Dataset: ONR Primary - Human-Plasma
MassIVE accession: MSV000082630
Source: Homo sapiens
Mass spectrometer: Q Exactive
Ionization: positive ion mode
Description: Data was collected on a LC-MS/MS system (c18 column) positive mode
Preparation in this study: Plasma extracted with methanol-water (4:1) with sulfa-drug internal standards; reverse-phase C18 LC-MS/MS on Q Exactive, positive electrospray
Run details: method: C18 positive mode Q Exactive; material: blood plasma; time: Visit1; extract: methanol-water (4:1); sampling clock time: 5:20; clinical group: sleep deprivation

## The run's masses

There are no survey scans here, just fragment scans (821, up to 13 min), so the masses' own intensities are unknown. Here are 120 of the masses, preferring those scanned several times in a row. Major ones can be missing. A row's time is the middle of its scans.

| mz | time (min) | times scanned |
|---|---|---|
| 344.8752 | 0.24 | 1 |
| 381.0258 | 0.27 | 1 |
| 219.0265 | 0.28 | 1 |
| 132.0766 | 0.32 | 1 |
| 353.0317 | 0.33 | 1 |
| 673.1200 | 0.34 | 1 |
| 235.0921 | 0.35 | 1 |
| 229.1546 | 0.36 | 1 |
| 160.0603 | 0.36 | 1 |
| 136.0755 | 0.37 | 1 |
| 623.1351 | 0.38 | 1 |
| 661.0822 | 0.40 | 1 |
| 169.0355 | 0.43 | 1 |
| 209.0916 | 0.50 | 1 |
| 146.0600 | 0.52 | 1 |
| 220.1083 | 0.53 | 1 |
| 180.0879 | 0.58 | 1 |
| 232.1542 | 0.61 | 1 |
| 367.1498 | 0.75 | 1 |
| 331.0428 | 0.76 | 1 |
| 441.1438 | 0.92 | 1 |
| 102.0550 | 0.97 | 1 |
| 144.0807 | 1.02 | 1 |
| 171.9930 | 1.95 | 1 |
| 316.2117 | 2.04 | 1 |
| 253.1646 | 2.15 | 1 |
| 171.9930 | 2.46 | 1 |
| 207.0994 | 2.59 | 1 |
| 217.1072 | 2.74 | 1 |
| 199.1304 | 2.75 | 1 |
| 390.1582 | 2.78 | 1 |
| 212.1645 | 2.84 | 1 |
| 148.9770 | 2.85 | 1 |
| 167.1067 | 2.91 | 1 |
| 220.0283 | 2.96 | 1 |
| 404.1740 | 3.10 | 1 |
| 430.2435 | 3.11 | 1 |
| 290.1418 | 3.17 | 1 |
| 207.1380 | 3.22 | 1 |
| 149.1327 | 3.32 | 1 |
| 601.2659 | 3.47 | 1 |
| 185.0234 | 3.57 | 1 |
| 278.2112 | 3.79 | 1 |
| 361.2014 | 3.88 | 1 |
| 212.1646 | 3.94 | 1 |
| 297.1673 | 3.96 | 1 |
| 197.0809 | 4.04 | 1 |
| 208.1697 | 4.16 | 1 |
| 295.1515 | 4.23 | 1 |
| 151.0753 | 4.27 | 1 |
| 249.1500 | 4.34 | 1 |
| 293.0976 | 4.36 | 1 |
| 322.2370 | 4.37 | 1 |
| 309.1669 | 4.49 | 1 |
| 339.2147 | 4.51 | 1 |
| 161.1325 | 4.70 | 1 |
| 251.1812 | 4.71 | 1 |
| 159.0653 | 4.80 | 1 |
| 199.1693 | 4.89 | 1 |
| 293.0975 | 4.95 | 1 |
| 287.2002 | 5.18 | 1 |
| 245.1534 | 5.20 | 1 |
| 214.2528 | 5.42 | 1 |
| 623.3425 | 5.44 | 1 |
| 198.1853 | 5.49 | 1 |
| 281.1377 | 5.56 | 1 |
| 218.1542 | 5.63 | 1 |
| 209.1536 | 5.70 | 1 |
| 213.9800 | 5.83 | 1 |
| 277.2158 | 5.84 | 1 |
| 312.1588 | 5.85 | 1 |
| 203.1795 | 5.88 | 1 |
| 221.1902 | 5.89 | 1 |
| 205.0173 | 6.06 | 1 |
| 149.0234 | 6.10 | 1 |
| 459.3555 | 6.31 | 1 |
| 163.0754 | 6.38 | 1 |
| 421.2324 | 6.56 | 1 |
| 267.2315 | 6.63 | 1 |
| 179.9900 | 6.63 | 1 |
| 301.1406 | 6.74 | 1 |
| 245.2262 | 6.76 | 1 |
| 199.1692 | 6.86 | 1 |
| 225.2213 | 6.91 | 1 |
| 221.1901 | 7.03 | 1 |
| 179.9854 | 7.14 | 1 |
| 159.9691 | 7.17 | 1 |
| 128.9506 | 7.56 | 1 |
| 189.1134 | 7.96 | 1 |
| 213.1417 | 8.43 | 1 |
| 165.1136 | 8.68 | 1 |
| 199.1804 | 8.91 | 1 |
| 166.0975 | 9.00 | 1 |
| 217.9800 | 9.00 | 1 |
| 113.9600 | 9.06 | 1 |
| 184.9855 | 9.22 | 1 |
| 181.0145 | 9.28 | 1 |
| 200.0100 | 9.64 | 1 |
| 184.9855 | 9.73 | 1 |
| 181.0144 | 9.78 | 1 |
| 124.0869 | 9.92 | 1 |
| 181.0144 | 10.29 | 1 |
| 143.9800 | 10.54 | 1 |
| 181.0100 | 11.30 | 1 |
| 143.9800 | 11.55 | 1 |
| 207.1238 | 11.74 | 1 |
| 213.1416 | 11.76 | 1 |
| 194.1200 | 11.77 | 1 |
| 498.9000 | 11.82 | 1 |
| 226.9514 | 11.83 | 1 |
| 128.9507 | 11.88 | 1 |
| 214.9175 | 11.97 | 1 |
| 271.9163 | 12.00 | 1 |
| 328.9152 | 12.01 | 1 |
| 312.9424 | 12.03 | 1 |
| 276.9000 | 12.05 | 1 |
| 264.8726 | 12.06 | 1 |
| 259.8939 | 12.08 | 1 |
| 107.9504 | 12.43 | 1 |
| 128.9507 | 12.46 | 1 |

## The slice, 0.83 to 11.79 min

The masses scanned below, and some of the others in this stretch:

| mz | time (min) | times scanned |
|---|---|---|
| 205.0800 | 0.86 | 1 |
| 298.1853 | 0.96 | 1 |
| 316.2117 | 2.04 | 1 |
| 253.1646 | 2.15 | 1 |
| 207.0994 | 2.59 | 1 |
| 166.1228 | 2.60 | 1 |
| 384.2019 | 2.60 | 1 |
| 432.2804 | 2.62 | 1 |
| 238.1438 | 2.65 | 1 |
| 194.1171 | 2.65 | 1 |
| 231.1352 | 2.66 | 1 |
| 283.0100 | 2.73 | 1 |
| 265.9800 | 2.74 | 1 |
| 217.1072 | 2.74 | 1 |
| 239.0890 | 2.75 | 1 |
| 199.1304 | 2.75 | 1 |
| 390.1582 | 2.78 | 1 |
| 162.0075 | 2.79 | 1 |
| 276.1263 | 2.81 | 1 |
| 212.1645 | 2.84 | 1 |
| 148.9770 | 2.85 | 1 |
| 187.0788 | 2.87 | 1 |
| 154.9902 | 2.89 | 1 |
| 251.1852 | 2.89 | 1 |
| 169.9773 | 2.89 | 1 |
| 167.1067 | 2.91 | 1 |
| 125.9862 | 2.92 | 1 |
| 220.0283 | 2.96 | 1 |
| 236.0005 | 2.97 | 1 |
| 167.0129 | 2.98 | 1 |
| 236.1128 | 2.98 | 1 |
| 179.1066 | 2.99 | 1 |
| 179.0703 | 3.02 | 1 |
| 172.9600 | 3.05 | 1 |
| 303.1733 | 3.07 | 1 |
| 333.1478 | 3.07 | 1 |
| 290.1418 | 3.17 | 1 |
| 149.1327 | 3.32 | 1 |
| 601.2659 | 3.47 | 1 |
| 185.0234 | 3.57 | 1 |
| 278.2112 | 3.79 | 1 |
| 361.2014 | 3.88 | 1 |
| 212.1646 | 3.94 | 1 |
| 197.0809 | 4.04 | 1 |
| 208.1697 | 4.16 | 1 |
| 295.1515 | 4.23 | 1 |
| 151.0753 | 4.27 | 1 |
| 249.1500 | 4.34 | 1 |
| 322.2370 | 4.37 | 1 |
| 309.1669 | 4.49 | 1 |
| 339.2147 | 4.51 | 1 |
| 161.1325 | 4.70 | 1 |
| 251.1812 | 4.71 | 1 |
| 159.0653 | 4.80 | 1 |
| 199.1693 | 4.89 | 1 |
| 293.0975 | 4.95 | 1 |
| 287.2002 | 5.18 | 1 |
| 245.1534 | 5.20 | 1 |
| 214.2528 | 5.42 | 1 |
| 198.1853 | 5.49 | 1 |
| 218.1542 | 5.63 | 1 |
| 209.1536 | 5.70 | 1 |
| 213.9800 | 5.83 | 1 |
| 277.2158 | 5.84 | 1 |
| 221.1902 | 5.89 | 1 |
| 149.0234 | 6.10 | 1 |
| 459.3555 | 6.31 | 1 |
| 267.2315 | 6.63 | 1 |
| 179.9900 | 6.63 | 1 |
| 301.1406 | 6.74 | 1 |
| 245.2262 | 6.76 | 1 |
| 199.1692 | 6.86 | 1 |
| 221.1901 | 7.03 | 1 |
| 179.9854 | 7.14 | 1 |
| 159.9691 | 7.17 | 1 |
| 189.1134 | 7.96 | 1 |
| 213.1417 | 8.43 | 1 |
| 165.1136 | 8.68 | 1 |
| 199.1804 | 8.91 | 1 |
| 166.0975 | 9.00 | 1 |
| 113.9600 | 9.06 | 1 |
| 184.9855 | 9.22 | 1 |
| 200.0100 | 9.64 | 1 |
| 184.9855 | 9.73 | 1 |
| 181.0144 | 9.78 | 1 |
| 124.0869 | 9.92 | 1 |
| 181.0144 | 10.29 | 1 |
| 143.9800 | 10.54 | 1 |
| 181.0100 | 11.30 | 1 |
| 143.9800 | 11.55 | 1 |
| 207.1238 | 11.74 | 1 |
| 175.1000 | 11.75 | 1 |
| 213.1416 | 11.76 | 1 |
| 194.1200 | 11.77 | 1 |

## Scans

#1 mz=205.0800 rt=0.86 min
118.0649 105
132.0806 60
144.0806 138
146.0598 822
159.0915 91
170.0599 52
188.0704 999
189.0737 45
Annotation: Small ions: 159.0915 C10H11N2+, 144.0806 C10H10N+, 132.0806 C9H10N+, 118.0649 C8H8N+.

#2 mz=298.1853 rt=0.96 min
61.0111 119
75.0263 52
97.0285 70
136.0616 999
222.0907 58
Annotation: Small ions: 136.0616 C5H6N5+, 97.0285 C5H5O2+. Commonly read as 136.0616 (protonated adenine), though other structures fit.

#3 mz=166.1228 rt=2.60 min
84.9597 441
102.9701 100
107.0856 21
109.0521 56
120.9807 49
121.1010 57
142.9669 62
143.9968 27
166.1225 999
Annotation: Tentative composition C10H16NO+.

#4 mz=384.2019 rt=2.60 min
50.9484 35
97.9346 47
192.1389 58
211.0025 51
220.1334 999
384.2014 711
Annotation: Tentative composition C19H30NO7+. A better scan would help confirm this.
Peak assignments:
384.2014 precursor
220.1334 C13H18NO2+
192.1389 C12H18NO+

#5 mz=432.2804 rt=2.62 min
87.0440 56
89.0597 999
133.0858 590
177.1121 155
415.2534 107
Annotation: Likely Nonaethylene glycol, OCCOCCOCCOCCOCCOCCOCCOCCOCCO (C18H38O10, [M+NH4]+). Likely class: Organooxygen compounds.
Structure candidates for C18H38O10 [M+NH4]+, most likely first:
Nonaethylene glycol, OCCOCCOCCOCCOCCOCCOCCOCCOCCO 88%
something else 12%
Peak assignments:
415.2534 C18H39O10+ (NH3 lost)
177.1121 C8H17O4+ from *CCOCCOCCOCCO
133.0858 C6H13O3+ from *CCOCCOCCO
89.0597 C4H9O2+ from *CCOCCO
87.0440 C4H7O2+

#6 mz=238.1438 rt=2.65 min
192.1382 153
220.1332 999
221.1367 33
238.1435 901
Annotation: Likely formula C13H19NO3 ([M+H]+, ion C13H20NO3+).
Peak assignments:
238.1435 precursor
220.1332 C13H18NO2+ (H2O lost)
192.1382 C12H18NO+ (CH2O2 lost)

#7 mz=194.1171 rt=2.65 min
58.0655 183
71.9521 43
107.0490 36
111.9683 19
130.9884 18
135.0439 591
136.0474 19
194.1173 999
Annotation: Likely formula C11H16NO2 ([M]+, ion C11H16NO2+).
Structure candidates for C11H16NO2 [M]+, most likely first:
(4-carboxyphenyl)methyl-trimethylazanium, C[N+](C)(C)Cc1ccc(C(=O)O)cc1 48%
(3-carboxyphenyl)methyl-trimethylazanium, C[N+](C)(C)Cc1cccc(C(=O)O)c1 3%
something else 49%
Peak assignments:
194.1173 precursor
135.0439 C8H7O2+ (C3H9N lost)
107.0490 C7H7O+ (C4H9NO lost)
58.0655 C3H8N+

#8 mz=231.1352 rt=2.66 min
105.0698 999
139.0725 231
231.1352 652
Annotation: Tentatively 2-N-[(2-methylphenyl)methyl]-1,3,5-triazine-2,4,6-triamine, Cc1ccccc1CNc1nc(N)nc(N)n1 (C11H14N6, [M+H]+). Likely class: Benzene and substituted derivatives.
Structure candidates for C11H14N6 [M+H]+, most likely first:
2-N-[(2-methylphenyl)methyl]-1,3,5-triazine-2,4,6-triamine, Cc1ccccc1CNc1nc(N)nc(N)n1 51%
2-N-[(4-methylphenyl)methyl]-1,3,5-triazine-2,4,6-triamine, Cc1ccc(CNc2nc(N)nc(N)n2)cc1 4%
something else 45%

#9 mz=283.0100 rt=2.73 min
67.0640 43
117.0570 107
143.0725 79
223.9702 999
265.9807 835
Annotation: Tentative composition C11H12BrN2O2+.
Peak assignments:
265.9807 C11H9BrNO2+ (NH3 lost)
223.9702 C9H7BrNO+ (C2H5NO lost)
117.0570 C8H7N+•

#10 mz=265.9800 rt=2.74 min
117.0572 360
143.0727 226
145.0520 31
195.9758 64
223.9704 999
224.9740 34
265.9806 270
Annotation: Likely formula C11H8BrNO2 ([M+H]+, ion C11H9BrNO2+).
Peak assignments:
265.9806 precursor
223.9704 C9H7BrNO+ (C2H2O lost)
195.9758 C8H7BrN+ (C3H2O2 lost)
143.0727 C10H9N+•
117.0572 C8H7N+•

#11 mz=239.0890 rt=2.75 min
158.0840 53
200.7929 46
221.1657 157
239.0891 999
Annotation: Tentative composition C10H16NaO5+. Another ion of the same compound would help confirm this.

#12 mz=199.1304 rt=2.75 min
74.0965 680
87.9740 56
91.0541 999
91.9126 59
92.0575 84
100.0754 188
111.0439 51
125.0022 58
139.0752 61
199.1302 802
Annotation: Tentative composition C14H16N+. The selected precursor is its M+1 isotope peak.

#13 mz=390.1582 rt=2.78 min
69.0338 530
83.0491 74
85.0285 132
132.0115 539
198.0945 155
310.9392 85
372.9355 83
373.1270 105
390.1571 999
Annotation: Small ions: 85.0285 C4H5O2+, 83.0491 C5H7O+, 69.0338 C4H5O+. Ranked ion formulas (unconfirmed): C17H28NO7S+, score 0.36.

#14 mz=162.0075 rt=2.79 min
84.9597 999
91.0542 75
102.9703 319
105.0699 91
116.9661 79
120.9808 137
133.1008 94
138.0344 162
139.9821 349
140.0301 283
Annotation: Reads as inorganic or metal-containing ion.

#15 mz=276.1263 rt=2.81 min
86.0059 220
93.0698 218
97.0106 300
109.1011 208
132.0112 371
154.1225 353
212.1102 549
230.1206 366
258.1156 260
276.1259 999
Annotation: Tentatively 2-(7-carboxyheptyl)-1,3-thiazolidine-4-carboxylic acid, O=C(O)CCCCCCCC1NC(C(=O)O)CS1 (C12H21NO4S, [M+H]+). Likely class: Carboxylic acids and derivatives.
Structure candidates for C12H21NO4S [M+H]+, most likely first:
2-(7-carboxyheptyl)-1,3-thiazolidine-4-carboxylic acid, O=C(O)CCCCCCCC1NC(C(=O)O)CS1 68%
something else 32%
Peak assignments:
276.1259 precursor
258.1156 C12H20NO3S+ (H2O lost)
230.1206 C11H20NO2S+ (CH2O2 lost)
212.1102 C11H18NOS+ (CH2O2 + H2O lost)
154.1225 C9H16NO+
132.0112 C4H6NO2S+
109.1011 C8H13+
97.0106 C5H5S+
93.0698 C7H9+
86.0059 C3H4NS+

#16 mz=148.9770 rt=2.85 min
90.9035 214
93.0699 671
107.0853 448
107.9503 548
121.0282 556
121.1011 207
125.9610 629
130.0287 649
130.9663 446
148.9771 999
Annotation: Reads as inorganic or metal-containing ion.

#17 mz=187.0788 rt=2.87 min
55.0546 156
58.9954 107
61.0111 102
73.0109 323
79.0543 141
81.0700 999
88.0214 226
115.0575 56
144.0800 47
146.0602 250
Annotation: Tentative composition C9H15O2S+.
Peak assignments:
115.0575 C6H11S+ (C3H4O2 lost)
81.0700 C6H9+
79.0543 C6H7+
73.0109 C3H5S+
61.0111 C2H5S+
58.9954 C2H3S+
55.0546 C4H7+

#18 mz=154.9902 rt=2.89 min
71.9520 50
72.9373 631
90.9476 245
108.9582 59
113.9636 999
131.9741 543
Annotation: Reads as inorganic or metal-containing ion.

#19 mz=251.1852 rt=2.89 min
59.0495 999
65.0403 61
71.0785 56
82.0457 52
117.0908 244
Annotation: Tentatively Tetrapropylene glycol, CC(O)COC(C)COC(C)COC(C)CO (C12H26O5, [M+H]+). Likely class: Organooxygen compounds.
Structure candidates for C12H26O5 [M+H]+, most likely first:
Tetrapropylene glycol, CC(O)COC(C)COC(C)COC(C)CO 66%
CC(O)COC(C)COCC(C)OCC(C)O 6%
something else 28%
Peak assignments:
117.0908 C6H13O2+
59.0495 C3H7O+

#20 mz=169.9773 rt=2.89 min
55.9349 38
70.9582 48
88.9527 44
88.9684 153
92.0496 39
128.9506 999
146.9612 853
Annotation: Reads as inorganic or metal-containing ion.

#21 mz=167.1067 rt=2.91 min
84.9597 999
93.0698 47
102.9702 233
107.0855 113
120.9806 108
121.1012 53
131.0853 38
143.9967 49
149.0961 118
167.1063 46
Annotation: Tentative composition C10H15O2+. Some main peaks are unassigned, so the spectrum may be mixed.

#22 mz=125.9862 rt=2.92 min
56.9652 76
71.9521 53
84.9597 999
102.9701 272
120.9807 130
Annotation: Probably not a sample metabolite as such: calcium adduct ion, CaC3H4NO2+.

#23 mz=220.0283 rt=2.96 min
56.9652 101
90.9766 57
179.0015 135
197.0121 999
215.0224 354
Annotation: Reads as metal adduct ion.

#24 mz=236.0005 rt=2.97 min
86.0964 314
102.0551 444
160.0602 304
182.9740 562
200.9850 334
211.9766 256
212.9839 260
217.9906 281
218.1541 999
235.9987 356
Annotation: Precursor loses H2O to 217.9906.

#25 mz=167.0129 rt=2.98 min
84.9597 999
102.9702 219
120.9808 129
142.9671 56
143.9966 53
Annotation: Reads as inorganic or metal-containing ion.

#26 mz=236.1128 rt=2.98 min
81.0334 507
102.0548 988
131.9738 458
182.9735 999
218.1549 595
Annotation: Tentative composition C9H18NO6+. A better scan would help confirm this.

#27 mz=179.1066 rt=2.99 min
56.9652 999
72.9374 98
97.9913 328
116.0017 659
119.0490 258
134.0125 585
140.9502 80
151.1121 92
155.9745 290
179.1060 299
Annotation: Tentative composition C11H15O2+. This spectrum alone may not be enough to confirm it. Some main peaks are unassigned, so the spectrum may be mixed.

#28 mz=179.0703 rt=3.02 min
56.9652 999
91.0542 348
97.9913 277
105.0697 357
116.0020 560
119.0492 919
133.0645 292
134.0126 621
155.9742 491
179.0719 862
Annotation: Precursor loses C2H7N to 134.0126, CH2O2 to 133.0645, C2H4O2 to 119.0492, C2H2O3 to 105.0697. Small ions: 105.0697 C8H9+, 91.0542 C7H7+. Commonly read as 91.0542 (benzyl or tropylium), though other structures fit.

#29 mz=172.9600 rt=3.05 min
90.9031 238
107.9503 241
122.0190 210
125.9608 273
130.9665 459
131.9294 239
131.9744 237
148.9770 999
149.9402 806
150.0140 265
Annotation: Reads as inorganic or metal-containing ion.

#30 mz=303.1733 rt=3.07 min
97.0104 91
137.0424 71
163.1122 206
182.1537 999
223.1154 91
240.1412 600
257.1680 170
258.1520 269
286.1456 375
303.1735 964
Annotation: Tentative composition C14H27N2O3S+. Likely class: Carboxylic acids and derivatives.
Peak assignments:
303.1735 precursor
258.1520 C13H24NO2S+ (CH3NO lost)
257.1680 C13H25N2OS+ (CH2O2 lost)
240.1412 C13H22NOS+ (CH5NO2 lost)
223.1154 C13H19OS+
182.1537 C11H20NO+
163.1122 C11H15O+
137.0424 C8H9S+
97.0104 C5H5S+

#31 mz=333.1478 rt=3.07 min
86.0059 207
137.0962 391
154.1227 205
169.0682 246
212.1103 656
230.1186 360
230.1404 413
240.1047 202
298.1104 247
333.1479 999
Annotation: Likely formula C14H24N2O5S ([M+H]+, ion C14H25N2O5S+). Likely class: Carboxylic acids and derivatives.
Structure candidates for C14H24N2O5S [M+H]+, most likely first:
O=C(O)CCCCCCCC1NC(C(=O)NCC(=O)O)CS1 (in silico) 17%
something else 83%
Peak assignments:
333.1479 precursor
298.1104 C14H20NO4S+ (H2O + NH3 lost)
240.1047 C12H18NO2S+ (C2H7NO3 lost)
230.1404 C14H18N2O+•
212.1103 C11H18NOS+
169.0682 C9H13OS+
154.1227 C9H16NO+
137.0962 C9H13O+
86.0059 C3H4NS+

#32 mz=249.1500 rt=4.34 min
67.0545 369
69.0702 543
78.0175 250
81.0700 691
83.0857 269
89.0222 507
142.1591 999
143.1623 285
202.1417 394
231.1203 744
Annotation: Small ions: 83.0857 C6H11+, 81.0700 C6H9+, 69.0702 C5H9+, 67.0545 C5H7+.

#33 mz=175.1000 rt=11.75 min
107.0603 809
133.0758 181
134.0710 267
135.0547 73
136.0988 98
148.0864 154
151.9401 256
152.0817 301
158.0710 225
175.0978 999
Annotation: Tentative composition C9H11N4+.
Peak assignments:
175.0978 precursor
158.0710 C9H8N3+ (NH3 lost)
148.0864 C8H10N3+ (HCN lost)
134.0710 C7H8N3+ (C2H3N lost)
133.0758 C8H9N2+ (CH2N2 lost)
107.0603 C6H7N2+ (C3H4N2 lost)

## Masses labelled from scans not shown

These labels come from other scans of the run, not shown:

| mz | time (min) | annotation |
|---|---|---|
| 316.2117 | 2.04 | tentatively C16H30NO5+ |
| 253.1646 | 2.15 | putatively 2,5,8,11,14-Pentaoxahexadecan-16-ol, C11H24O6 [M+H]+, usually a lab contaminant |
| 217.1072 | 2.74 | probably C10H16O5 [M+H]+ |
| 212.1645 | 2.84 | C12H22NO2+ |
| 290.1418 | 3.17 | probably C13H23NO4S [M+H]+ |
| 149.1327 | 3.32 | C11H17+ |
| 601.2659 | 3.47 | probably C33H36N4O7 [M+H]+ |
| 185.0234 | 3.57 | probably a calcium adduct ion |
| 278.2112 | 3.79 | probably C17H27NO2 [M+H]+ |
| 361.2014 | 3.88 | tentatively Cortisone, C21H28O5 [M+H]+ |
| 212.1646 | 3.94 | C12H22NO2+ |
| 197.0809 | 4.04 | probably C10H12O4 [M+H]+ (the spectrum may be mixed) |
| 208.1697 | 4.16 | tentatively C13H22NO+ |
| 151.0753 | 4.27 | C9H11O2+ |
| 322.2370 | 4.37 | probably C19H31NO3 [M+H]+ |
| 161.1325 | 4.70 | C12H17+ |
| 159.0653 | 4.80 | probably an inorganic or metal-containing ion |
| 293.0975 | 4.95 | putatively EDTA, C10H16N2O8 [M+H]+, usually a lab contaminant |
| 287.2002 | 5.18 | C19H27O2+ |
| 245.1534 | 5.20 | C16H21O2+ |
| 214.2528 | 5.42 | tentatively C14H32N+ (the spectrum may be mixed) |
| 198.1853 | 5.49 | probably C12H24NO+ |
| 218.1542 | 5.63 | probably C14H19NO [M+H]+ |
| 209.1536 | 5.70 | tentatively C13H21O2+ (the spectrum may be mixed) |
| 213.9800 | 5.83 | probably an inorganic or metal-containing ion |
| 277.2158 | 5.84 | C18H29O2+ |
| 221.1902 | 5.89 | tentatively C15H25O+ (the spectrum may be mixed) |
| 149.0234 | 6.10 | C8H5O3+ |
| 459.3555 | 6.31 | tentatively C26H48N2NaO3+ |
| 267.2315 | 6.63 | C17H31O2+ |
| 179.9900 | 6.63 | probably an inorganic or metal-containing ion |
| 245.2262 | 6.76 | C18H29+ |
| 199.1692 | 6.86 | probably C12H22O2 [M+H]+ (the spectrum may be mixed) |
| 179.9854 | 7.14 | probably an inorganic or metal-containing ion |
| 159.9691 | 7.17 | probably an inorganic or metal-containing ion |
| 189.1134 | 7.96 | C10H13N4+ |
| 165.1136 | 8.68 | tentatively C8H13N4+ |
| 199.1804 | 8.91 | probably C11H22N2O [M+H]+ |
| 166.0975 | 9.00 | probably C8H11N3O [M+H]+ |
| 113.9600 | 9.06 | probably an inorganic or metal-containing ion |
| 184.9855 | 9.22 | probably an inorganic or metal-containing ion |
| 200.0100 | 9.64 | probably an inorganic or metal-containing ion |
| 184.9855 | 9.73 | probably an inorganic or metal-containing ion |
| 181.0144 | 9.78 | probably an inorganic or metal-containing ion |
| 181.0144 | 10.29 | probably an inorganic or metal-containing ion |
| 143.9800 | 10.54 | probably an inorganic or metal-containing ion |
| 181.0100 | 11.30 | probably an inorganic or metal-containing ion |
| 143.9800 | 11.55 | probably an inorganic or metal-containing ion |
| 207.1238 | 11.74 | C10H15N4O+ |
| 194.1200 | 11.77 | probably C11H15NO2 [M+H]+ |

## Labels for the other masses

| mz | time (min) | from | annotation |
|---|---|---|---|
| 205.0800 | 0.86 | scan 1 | not assigned |
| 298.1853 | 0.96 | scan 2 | not assigned |
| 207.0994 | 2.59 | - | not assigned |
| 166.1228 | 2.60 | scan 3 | tentatively C10H16NO+ |
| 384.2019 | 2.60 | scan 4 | tentatively C19H30NO7+ |
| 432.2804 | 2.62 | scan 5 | likely Nonaethylene glycol, C18H38O10 [M+NH4]+, usually a lab contaminant |
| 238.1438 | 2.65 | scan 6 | probably C13H19NO3 [M+H]+ |
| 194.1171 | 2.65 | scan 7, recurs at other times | probably C11H16NO2 [M]+ (perhaps background, or a peak's tail) |
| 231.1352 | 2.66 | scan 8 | tentatively 2-N-[(2-methylphenyl)methyl]-1,3,5-triazine-2,4,6-triamine, C11H14N6 [M+H]+ |
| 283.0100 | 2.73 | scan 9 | tentatively C11H12BrN2O2+ |
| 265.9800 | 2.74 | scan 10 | probably C11H8BrNO2 [M+H]+ |
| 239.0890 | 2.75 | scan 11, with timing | probably [M+Na]+ of the molecule that gives 217.1072 (C10H16O5) |
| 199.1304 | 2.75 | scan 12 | perhaps an isotope peak of C14H16N+ |
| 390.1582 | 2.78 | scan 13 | not assigned |
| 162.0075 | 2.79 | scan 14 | probably an inorganic or metal-containing ion |
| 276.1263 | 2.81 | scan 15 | tentatively 2-(7-carboxyheptyl)-1,3-thiazolidine-4-carboxylic acid, C12H21NO4S [M+H]+ |
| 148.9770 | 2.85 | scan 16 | probably an inorganic or metal-containing ion |
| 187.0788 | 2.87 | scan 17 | tentatively C9H15O2S+ |
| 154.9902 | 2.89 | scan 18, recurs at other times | probably an inorganic or metal-containing ion (perhaps background, or a peak's tail) |
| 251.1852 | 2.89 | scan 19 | tentatively Tetrapropylene glycol, C12H26O5 [M+H]+, usually a lab contaminant |
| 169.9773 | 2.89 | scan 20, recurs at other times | probably an inorganic or metal-containing ion (perhaps background, or a peak's tail) |
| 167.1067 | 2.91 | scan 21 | tentatively C10H15O2+ (the spectrum may be mixed) |
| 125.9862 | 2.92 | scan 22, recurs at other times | probably a calcium adduct ion (perhaps background, or a peak's tail) |
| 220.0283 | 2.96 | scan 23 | probably a metal adduct ion |
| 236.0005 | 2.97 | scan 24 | not assigned |
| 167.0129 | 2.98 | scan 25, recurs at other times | probably an inorganic or metal-containing ion (perhaps background, or a peak's tail) |
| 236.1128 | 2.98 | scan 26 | tentatively C9H18NO6+ |
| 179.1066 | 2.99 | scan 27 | tentatively C11H15O2+ (the spectrum may be mixed) |
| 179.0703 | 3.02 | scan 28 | not assigned |
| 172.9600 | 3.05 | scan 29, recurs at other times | probably an inorganic or metal-containing ion (perhaps background, or a peak's tail) |
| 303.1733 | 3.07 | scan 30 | tentatively C14H27N2O3S+ |
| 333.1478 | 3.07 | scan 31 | probably C14H24N2O5S [M+H]+ |
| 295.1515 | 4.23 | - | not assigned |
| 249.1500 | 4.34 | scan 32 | not assigned |
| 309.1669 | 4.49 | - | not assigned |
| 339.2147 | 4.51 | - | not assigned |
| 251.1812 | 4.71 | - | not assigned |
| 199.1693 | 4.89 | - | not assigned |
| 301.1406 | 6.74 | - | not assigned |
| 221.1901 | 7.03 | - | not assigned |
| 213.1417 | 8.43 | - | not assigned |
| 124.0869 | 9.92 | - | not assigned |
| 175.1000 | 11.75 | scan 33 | tentatively C9H11N4+ |
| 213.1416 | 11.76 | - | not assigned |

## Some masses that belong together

- At 2.74 min, 2 masses probably come from one molecule, C10H16O5: 217.1072 [M+H]+ and 239.0890 [M+Na]+.